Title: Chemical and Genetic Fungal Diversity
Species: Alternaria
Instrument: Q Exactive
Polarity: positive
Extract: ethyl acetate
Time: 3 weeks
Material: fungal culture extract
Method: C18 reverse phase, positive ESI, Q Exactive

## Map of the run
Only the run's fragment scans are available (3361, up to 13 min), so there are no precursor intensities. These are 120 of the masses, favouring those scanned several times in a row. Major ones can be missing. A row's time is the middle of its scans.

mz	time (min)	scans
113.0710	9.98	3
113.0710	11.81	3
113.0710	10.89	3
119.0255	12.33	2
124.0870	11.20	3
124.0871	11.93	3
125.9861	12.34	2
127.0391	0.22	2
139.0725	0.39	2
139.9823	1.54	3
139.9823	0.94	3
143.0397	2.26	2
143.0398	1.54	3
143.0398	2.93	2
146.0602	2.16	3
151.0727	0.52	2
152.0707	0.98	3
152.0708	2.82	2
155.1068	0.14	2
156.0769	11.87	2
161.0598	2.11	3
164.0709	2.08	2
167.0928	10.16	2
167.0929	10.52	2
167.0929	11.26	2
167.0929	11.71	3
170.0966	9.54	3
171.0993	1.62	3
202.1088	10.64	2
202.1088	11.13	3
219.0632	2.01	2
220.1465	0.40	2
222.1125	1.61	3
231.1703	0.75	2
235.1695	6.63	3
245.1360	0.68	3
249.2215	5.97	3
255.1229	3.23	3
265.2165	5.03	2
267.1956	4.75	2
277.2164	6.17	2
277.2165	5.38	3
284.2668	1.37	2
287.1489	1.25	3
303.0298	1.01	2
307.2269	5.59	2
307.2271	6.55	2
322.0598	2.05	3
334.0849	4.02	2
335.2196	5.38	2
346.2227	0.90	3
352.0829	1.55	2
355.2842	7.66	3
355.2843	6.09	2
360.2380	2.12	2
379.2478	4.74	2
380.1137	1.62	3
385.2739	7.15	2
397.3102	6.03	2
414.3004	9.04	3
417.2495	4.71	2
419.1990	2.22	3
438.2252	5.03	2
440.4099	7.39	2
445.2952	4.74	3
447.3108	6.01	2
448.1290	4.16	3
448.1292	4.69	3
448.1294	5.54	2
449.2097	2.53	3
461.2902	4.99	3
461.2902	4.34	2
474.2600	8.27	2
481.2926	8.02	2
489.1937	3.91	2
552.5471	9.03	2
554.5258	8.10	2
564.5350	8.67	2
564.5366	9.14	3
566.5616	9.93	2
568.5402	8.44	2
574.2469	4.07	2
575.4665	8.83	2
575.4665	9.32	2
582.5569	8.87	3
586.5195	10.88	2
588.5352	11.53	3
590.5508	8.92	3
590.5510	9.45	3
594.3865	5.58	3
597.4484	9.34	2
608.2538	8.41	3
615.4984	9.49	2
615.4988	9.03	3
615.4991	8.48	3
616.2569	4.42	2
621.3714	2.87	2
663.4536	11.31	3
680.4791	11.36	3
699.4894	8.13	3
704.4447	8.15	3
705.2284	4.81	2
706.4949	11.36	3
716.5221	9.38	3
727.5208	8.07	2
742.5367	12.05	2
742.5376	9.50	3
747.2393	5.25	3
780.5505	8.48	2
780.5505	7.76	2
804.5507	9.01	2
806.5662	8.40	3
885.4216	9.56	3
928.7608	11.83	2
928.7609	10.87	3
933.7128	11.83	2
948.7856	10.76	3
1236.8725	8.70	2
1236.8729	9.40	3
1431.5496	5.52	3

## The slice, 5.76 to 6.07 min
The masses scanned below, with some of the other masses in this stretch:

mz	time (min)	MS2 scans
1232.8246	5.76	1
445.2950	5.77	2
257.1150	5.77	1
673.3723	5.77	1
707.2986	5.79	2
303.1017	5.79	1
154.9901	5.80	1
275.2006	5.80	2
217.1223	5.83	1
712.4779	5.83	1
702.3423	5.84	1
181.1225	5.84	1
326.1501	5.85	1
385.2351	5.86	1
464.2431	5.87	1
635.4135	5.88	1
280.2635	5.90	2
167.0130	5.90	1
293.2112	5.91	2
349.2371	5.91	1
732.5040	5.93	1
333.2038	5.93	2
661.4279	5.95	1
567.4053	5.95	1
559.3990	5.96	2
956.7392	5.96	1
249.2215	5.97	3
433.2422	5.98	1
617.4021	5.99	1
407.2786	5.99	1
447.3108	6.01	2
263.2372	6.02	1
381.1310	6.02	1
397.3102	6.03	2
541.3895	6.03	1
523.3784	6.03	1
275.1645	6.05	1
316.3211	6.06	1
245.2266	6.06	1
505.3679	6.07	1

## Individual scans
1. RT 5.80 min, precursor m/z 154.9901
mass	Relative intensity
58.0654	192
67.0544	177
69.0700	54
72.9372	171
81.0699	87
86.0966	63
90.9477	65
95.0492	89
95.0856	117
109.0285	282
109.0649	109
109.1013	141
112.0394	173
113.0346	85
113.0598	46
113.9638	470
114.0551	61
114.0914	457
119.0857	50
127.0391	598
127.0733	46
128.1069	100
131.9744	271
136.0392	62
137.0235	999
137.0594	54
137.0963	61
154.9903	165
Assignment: Likely iron adduct ion: FeC4H7N2O+. A better scan would help confirm this.

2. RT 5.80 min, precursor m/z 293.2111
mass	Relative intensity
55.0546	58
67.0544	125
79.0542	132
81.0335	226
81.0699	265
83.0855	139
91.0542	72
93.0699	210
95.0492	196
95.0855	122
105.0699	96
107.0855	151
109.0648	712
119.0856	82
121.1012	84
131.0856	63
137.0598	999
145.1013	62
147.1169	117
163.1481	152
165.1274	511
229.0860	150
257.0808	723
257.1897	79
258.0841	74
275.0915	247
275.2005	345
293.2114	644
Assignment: Tentatively the lipid FA 18:4;O (C18H28O3, [M+H]+).
Fragment ions: 293.2114 precursor | 275.2005 C18H27O2+ (H2O lost) | 257.1897 C18H25O+ (2 H2O lost) | 165.1274 C11H17O+ (C7H12O2 lost) | 163.1481 C12H19+ (C6H10O3 lost) | 147.1169 C11H15+ (C7H14O3 lost) | 145.1013 C11H13+ (C7H16O3 lost) | 137.0598 C8H9O2+ (C10H20O lost) | 131.0856 C10H11+ (C8H18O3 lost) | 119.0856 C9H11+ (C9H18O3 lost) | 109.0648 C7H9O+ (C11H20O2 lost) | 107.0855 C8H11+ (C10H18O3 lost) | 105.0699 C8H9+ (C10H20O3 lost) | 95.0855 C7H11+ (C11H18O3 lost) | 95.0492 C6H7O+ (C12H22O2 lost) | 93.0699 C7H9+ | 91.0542 C7H7+ | 83.0855 C6H11+ | 81.0699 C6H9+ | 81.0335 C5H5O+ | 79.0542 C6H7+ | 67.0544 C5H7+ | 55.0546 C4H7+

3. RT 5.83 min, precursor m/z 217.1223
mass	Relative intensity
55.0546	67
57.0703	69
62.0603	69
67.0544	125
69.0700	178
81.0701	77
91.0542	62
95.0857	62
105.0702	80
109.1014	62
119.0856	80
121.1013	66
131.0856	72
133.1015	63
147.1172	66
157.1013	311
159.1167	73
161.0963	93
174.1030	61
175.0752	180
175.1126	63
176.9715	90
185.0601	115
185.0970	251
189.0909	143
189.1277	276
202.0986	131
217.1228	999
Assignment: The ion is C14H17O2+.
Fragment ions: 217.1228 precursor | 202.0986 C13H14O2+• | 189.1277 C13H17O+ (CO lost) | 189.0909 C12H13O2+ (C2H4 lost) | 185.0970 C13H13O+ (CH4O lost) | 175.1126 C12H15O+ (C2H2O lost) | 175.0752 C11H11O2+ (C3H6 lost) | 161.0963 C11H13O+ (C3H4O lost) | 159.1167 C12H15+ (C2H2O2 lost) | 157.1013 C12H13+ (C2H4O2 lost) | 147.1172 C11H15+ (C3H2O2 lost) | 133.1015 C10H13+ (C4H4O2 lost) | 131.0856 C10H11+ (C4H6O2 lost) | 119.0856 C9H11+ (C5H6O2 lost) | 109.1014 C8H13+ (C6H4O2 lost) | 105.0702 C8H9+ (C6H8O2 lost) | 95.0857 C7H11+ (C7H6O2 lost) | 91.0542 C7H7+ (C7H10O2 lost) | 81.0701 C6H9+ (C8H8O2 lost) | 69.0700 C5H9+ (C9H8O2 lost) | 67.0544 C5H7+ (C9H10O2 lost) | 57.0703 C4H9+ (C10H8O2 lost) | 55.0546 C4H7+ (C10H10O2 lost)

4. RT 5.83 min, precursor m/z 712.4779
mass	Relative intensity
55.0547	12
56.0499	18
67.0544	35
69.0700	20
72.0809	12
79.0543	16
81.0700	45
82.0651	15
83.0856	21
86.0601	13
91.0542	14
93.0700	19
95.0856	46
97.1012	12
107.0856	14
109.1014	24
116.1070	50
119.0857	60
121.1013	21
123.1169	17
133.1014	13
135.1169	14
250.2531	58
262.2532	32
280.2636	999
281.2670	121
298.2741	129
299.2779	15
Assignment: Fragments with one fitting formula: 119.0857 C9H11+. Ranked ion formulas (unconfirmed): C42H66NO8+ 0.50. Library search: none.

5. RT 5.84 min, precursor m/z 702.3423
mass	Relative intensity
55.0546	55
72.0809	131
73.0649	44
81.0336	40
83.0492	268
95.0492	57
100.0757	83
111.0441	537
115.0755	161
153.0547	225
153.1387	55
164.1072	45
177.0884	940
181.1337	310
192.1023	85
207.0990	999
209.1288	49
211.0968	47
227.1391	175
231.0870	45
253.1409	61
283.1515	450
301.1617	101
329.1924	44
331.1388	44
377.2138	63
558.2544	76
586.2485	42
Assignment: Fragments with one fitting formula: 153.1387 C9H17N2+, 153.0547 C8H9O3+, 115.0755 C6H11O2+, 111.0441 C6H7O2+, 100.0757 C5H10NO+, 95.0492 C6H7O+, 83.0492 C5H7O+, 72.0809 C4H10N+, 55.0546 C4H7+. No formula scored well. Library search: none.

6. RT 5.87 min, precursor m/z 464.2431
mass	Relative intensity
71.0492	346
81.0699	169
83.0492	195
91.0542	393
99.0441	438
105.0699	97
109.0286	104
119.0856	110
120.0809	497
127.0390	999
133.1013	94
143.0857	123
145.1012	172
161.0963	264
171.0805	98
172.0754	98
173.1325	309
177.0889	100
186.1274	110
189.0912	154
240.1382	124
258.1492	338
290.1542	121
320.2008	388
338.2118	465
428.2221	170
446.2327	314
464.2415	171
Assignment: The ion is C28H34NO5+.
Fragment ions: 464.2415 precursor | 446.2327 C28H32NO4+ (H2O lost) | 428.2221 C28H30NO3+ (2 H2O lost) | 338.2118 C22H28NO2+ (C6H6O3 lost) | 320.2008 C22H26NO+ (C6H8O4 lost) | 290.1542 C20H20NO+ (C8H14O4 lost) | 258.1492 C16H20NO2+ | 240.1382 C16H18NO+ | 189.0912 C12H13O2+ | 186.1274 C13H16N+ | 173.1325 C13H17+ | 172.0754 C11H10NO+ | 171.0805 C12H11O+ | 161.0963 C11H13O+ | 145.1012 C11H13+ | 143.0857 C11H11+ | 133.1013 C10H13+ | 127.0390 C6H7O3+ | 120.0809 C8H10N+ | 119.0856 C9H11+ | 109.0286 C6H5O2+ | 105.0699 C8H9+ | 99.0441 C5H7O2+ | 91.0542 C7H7+ | 83.0492 C5H7O+ | 81.0699 C6H9+ | 71.0492 C4H7O+

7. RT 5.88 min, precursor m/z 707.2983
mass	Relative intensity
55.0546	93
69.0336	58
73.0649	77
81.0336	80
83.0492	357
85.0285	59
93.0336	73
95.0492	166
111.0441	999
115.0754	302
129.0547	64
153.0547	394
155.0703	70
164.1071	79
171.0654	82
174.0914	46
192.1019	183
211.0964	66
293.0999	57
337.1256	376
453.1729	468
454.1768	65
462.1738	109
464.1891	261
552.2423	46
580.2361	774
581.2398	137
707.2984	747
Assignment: Fragments with one fitting formula: 171.0654 C8H11O4+, 164.1071 C10H14NO+, 155.0703 C8H11O3+, 153.0547 C8H9O3+, 129.0547 C6H9O3+, 115.0754 C6H11O2+, 111.0441 C6H7O2+, 95.0492 C6H7O+, 93.0336 C6H5O+, 85.0285 C4H5O2+, 83.0492 C5H7O+, 81.0336 C5H5O+, 73.0649 C4H9O+, 69.0336 C4H5O+, 55.0546 C4H7+. No formula scored well. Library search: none.

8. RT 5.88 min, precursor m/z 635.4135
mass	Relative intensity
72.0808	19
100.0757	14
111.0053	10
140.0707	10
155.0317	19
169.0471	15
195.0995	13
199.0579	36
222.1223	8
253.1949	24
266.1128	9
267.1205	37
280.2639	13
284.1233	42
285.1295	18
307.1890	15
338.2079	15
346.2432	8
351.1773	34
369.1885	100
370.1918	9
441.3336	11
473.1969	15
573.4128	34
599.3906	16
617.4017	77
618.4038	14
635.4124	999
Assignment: Ion C34H60NaO9+, likely [M+Na]+ of C34H60O9; structure open.
Fragment ions: 635.4124 precursor | 617.4017 C34H58NaO8+ (H2O lost) | 573.4128 C33H58NaO6+ (CH2O3 lost) | 441.3336 C27H46NaO3+ (C7H14O6 lost) | 369.1885 C17H30NaO7+ | 351.1773 C17H28NaO6+ | 307.1890 C16H28NaO4+ | 267.1205 C12H20NaO5+ | 253.1949 C19H25+ | 199.0579 C7H12NaO5+ | 195.0995 C9H16NaO3+ | 169.0471 C6H10NaO4+ | 155.0317 C5H8NaO4+ | 111.0053 C3H4NaO3+

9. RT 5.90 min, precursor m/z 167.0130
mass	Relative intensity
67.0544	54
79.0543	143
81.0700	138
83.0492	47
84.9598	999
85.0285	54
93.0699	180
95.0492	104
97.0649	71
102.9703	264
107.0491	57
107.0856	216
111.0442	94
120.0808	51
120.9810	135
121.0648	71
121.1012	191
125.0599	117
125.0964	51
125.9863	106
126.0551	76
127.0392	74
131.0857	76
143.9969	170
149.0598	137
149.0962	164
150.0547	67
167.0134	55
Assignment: Likely calcium adduct ion: CaC5H7N2O2+. A better scan would help confirm this.

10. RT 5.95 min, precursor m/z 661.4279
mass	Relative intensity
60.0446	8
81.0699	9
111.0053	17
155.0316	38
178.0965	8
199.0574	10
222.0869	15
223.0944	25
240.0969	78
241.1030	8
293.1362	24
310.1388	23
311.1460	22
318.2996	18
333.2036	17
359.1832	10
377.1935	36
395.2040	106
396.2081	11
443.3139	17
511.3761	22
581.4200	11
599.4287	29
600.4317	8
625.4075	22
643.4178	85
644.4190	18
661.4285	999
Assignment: Ion formula probably C36H62NaO9+.
Fragment ions: 661.4285 precursor | 643.4178 C36H60NaO8+ (H2O lost) | 599.4287 C35H60NaO6+ (CH2O3 lost) | 511.3761 C31H52NaO4+ (C5H10O5 lost) | 443.3139 C26H44NaO4+ | 395.2040 C19H32NaO7+ | 377.1935 C19H30NaO6+ | 359.1832 C19H28NaO5+ | 333.2036 C18H30NaO4+ | 311.1460 C14H24NaO6+ | 293.1362 C14H22NaO5+ | 223.0944 C10H16NaO4+ | 199.0574 C7H12NaO5+ | 155.0316 C5H8NaO4+ | 111.0053 C3H4NaO3+ | 81.0699 C6H9+

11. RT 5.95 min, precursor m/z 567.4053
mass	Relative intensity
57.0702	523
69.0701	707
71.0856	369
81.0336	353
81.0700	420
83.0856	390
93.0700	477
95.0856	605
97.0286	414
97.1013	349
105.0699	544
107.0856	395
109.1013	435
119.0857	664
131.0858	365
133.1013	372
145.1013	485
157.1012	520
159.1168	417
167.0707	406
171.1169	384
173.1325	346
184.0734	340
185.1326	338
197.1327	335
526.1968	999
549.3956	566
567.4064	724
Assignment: Losses from the precursor: H2O to 549.3956. Fragments with one fitting formula: 173.1325 C13H17+, 171.1169 C13H15+, 167.0707 C9H11O3+, 159.1168 C12H15+, 157.1012 C12H13+, 145.1013 C11H13+, 133.1013 C10H13+, 131.0858 C10H11+, 119.0857 C9H11+, 109.1013 C8H13+, 107.0856 C8H11+, 105.0699 C8H9+, 97.1013 C7H13+, 97.0286 C5H5O2+, 95.0856 C7H11+, 93.0700 C7H9+, 83.0856 C6H11+, 81.0700 C6H9+, 81.0336 C5H5O+, 71.0856 C5H11+, 69.0701 C5H9+, 57.0702 C4H9+. No formula scored well. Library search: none.

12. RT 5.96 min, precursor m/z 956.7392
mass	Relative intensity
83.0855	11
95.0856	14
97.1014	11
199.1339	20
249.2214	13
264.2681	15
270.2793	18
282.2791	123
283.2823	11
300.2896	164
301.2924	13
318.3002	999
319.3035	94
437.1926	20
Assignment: Likely the lipid Hex2Cer 42:1;O2 (C54H103NO13, [M+H-H2O]+).
Fragment ions: 318.3002 C18H40NO3+ | 300.2896 C18H38NO2+ | 282.2791 C18H36NO+

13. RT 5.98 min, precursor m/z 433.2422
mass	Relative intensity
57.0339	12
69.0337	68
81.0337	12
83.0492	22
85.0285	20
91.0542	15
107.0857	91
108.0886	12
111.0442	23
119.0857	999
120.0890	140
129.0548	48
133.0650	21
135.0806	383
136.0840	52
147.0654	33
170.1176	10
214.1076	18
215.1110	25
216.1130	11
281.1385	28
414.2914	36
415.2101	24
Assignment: Ion formula probably C24H34NO6+. What was isolated is the M+1 isotope of that ion.

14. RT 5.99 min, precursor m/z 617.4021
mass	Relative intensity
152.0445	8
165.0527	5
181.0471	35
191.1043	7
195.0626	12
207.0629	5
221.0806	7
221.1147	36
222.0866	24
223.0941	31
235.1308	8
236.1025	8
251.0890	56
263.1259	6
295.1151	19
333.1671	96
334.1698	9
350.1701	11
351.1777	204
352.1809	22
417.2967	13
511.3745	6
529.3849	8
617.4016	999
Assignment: Ion formula probably C34H58NaO8+. Another ion of the same compound would help confirm this.
Fragment ions: 617.4016 precursor | 417.2967 C24H42NaO4+ | 351.1777 C17H28NaO6+ | 333.1671 C17H26NaO5+ | 295.1151 C13H20NaO6+ | 251.0890 C11H16NaO5+ | 235.1308 C12H20NaO3+ | 223.0941 C10H16NaO4+ | 221.1147 C11H18NaO3+ | 195.0626 C8H12NaO4+ | 181.0471 C7H10NaO4+

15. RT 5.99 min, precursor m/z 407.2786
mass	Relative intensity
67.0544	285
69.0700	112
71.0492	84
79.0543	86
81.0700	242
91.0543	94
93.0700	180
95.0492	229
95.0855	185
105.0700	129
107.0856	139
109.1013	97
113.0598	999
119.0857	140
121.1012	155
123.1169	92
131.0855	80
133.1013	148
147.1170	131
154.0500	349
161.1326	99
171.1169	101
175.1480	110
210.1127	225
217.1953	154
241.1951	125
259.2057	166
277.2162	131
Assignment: Ion formula probably C24H39O5+. A better scan would help confirm this.
Fragment ions: 277.2162 C18H29O2+ (C6H10O3 lost) | 259.2057 C18H27O+ (C6H12O4 lost) | 241.1951 C18H25+ (C6H14O5 lost) | 217.1953 C16H25+ (C8H14O5 lost) | 175.1480 C13H19+ | 171.1169 C13H15+ | 161.1326 C12H17+ | 147.1170 C11H15+ | 133.1013 C10H13+ | 131.0855 C10H11+ | 123.1169 C9H15+ | 119.0857 C9H11+ | 113.0598 C6H9O2+ | 109.1013 C8H13+ | 107.0856 C8H11+ | 105.0700 C8H9+ | 95.0855 C7H11+ | 95.0492 C6H7O+ | 93.0700 C7H9+ | 91.0543 C7H7+ | 81.0700 C6H9+ | 79.0543 C6H7+ | 71.0492 C4H7O+ | 69.0700 C5H9+ | 67.0544 C5H7+

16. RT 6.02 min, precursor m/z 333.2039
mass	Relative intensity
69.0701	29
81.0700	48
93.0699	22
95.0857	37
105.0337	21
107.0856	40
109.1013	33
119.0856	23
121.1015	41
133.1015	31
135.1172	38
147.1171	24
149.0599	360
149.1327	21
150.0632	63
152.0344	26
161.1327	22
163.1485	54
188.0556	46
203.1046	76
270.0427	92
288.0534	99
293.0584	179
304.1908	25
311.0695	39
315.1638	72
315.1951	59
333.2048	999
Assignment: Ion C18H30NaO4+, likely [M+Na]+ of C18H30O4; structure open. A better scan would help confirm this.
Fragment ions: 333.2048 precursor | 203.1046 C11H16NaO2+ (C7H14O2 lost) | 163.1485 C12H19+ (C6H11NaO4 lost) | 161.1327 C12H17+ (C6H13NaO4 lost) | 149.1327 C11H17+ (C7H13NaO4 lost) | 149.0599 C9H9O2+ | 147.1171 C11H15+ (C7H15NaO4 lost) | 135.1172 C10H15+ (C8H15NaO4 lost) | 133.1015 C10H13+ | 119.0856 C9H11+ | 109.1013 C8H13+ | 107.0856 C8H11+ | 105.0337 C7H5O+ | 95.0857 C7H11+ | 93.0699 C7H9+ | 81.0700 C6H9+ | 69.0701 C5H9+

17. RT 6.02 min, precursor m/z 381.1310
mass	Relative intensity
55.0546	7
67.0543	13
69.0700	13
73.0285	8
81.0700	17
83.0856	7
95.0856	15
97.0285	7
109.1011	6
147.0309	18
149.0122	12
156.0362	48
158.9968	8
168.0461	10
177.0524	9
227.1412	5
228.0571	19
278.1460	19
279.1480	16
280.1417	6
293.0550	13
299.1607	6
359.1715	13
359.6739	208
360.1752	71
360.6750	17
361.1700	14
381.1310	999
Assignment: The ion is C20H22NaO6+. A better scan would help confirm this.

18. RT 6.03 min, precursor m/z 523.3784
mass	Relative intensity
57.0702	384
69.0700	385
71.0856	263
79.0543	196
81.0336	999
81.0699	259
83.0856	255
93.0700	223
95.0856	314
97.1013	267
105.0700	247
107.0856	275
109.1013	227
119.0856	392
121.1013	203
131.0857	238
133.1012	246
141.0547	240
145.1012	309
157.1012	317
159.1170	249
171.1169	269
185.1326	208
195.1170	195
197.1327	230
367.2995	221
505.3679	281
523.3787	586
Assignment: The ion is C34H51O4+. Likely class: Prenol lipids.
Fragment ions: 523.3787 precursor | 505.3679 C34H49O3+ (H2O lost) | 367.2995 C26H39O+ (C8H12O3 lost) | 197.1327 C15H17+ | 195.1170 C15H15+ | 185.1326 C14H17+ | 171.1169 C13H15+ | 159.1170 C12H15+ | 157.1012 C12H13+ | 145.1012 C11H13+ | 141.0547 C7H9O3+ | 133.1012 C10H13+ | 131.0857 C10H11+ | 119.0856 C9H11+ | 109.1013 C8H13+ | 107.0856 C8H11+ | 105.0700 C8H9+ | 97.1013 C7H13+ | 95.0856 C7H11+ | 93.0700 C7H9+ | 83.0856 C6H11+ | 81.0699 C6H9+ | 81.0336 C5H5O+ | 79.0543 C6H7+ | 71.0856 C5H11+ | 69.0700 C5H9+ | 57.0702 C4H9+

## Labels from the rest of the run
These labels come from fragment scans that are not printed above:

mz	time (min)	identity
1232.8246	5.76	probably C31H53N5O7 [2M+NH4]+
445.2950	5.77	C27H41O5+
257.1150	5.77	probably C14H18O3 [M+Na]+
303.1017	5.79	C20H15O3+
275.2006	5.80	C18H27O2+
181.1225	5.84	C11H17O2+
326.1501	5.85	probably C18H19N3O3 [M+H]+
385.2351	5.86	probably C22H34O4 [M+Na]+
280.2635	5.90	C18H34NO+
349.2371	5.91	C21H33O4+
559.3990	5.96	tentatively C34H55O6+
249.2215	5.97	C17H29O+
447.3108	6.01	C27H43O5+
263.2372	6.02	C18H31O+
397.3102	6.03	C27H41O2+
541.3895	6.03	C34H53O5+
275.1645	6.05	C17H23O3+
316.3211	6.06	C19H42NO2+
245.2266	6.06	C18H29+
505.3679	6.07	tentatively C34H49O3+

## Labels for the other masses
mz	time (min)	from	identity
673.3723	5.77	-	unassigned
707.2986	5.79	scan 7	unassigned
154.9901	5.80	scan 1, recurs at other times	probably an iron adduct ion (perhaps background, or a peak's tail)
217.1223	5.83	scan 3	C14H17O2+
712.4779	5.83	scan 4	unassigned
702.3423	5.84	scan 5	unassigned
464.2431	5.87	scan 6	C28H34NO5+
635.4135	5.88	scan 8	probably C34H60O9 [M+Na]+
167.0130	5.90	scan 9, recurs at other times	probably a calcium adduct ion (perhaps background, or a peak's tail)
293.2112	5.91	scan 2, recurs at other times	tentatively FA 18:4;O, C18H28O3 [M+H]+ (perhaps background, or a peak's tail)
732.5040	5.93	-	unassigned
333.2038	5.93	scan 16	probably C18H30O4 [M+Na]+
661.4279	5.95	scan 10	tentatively C36H62NaO9+
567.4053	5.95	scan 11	unassigned
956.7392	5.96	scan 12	likely Hex2Cer 42:1;O2, C54H103NO13 [M+H-H2O]+
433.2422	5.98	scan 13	perhaps an isotope peak of C24H34NO6+
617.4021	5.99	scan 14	tentatively C34H58NaO8+
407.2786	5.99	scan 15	tentatively C24H39O5+
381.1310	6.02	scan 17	probably C20H22NaO6+
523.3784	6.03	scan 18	C34H51O4+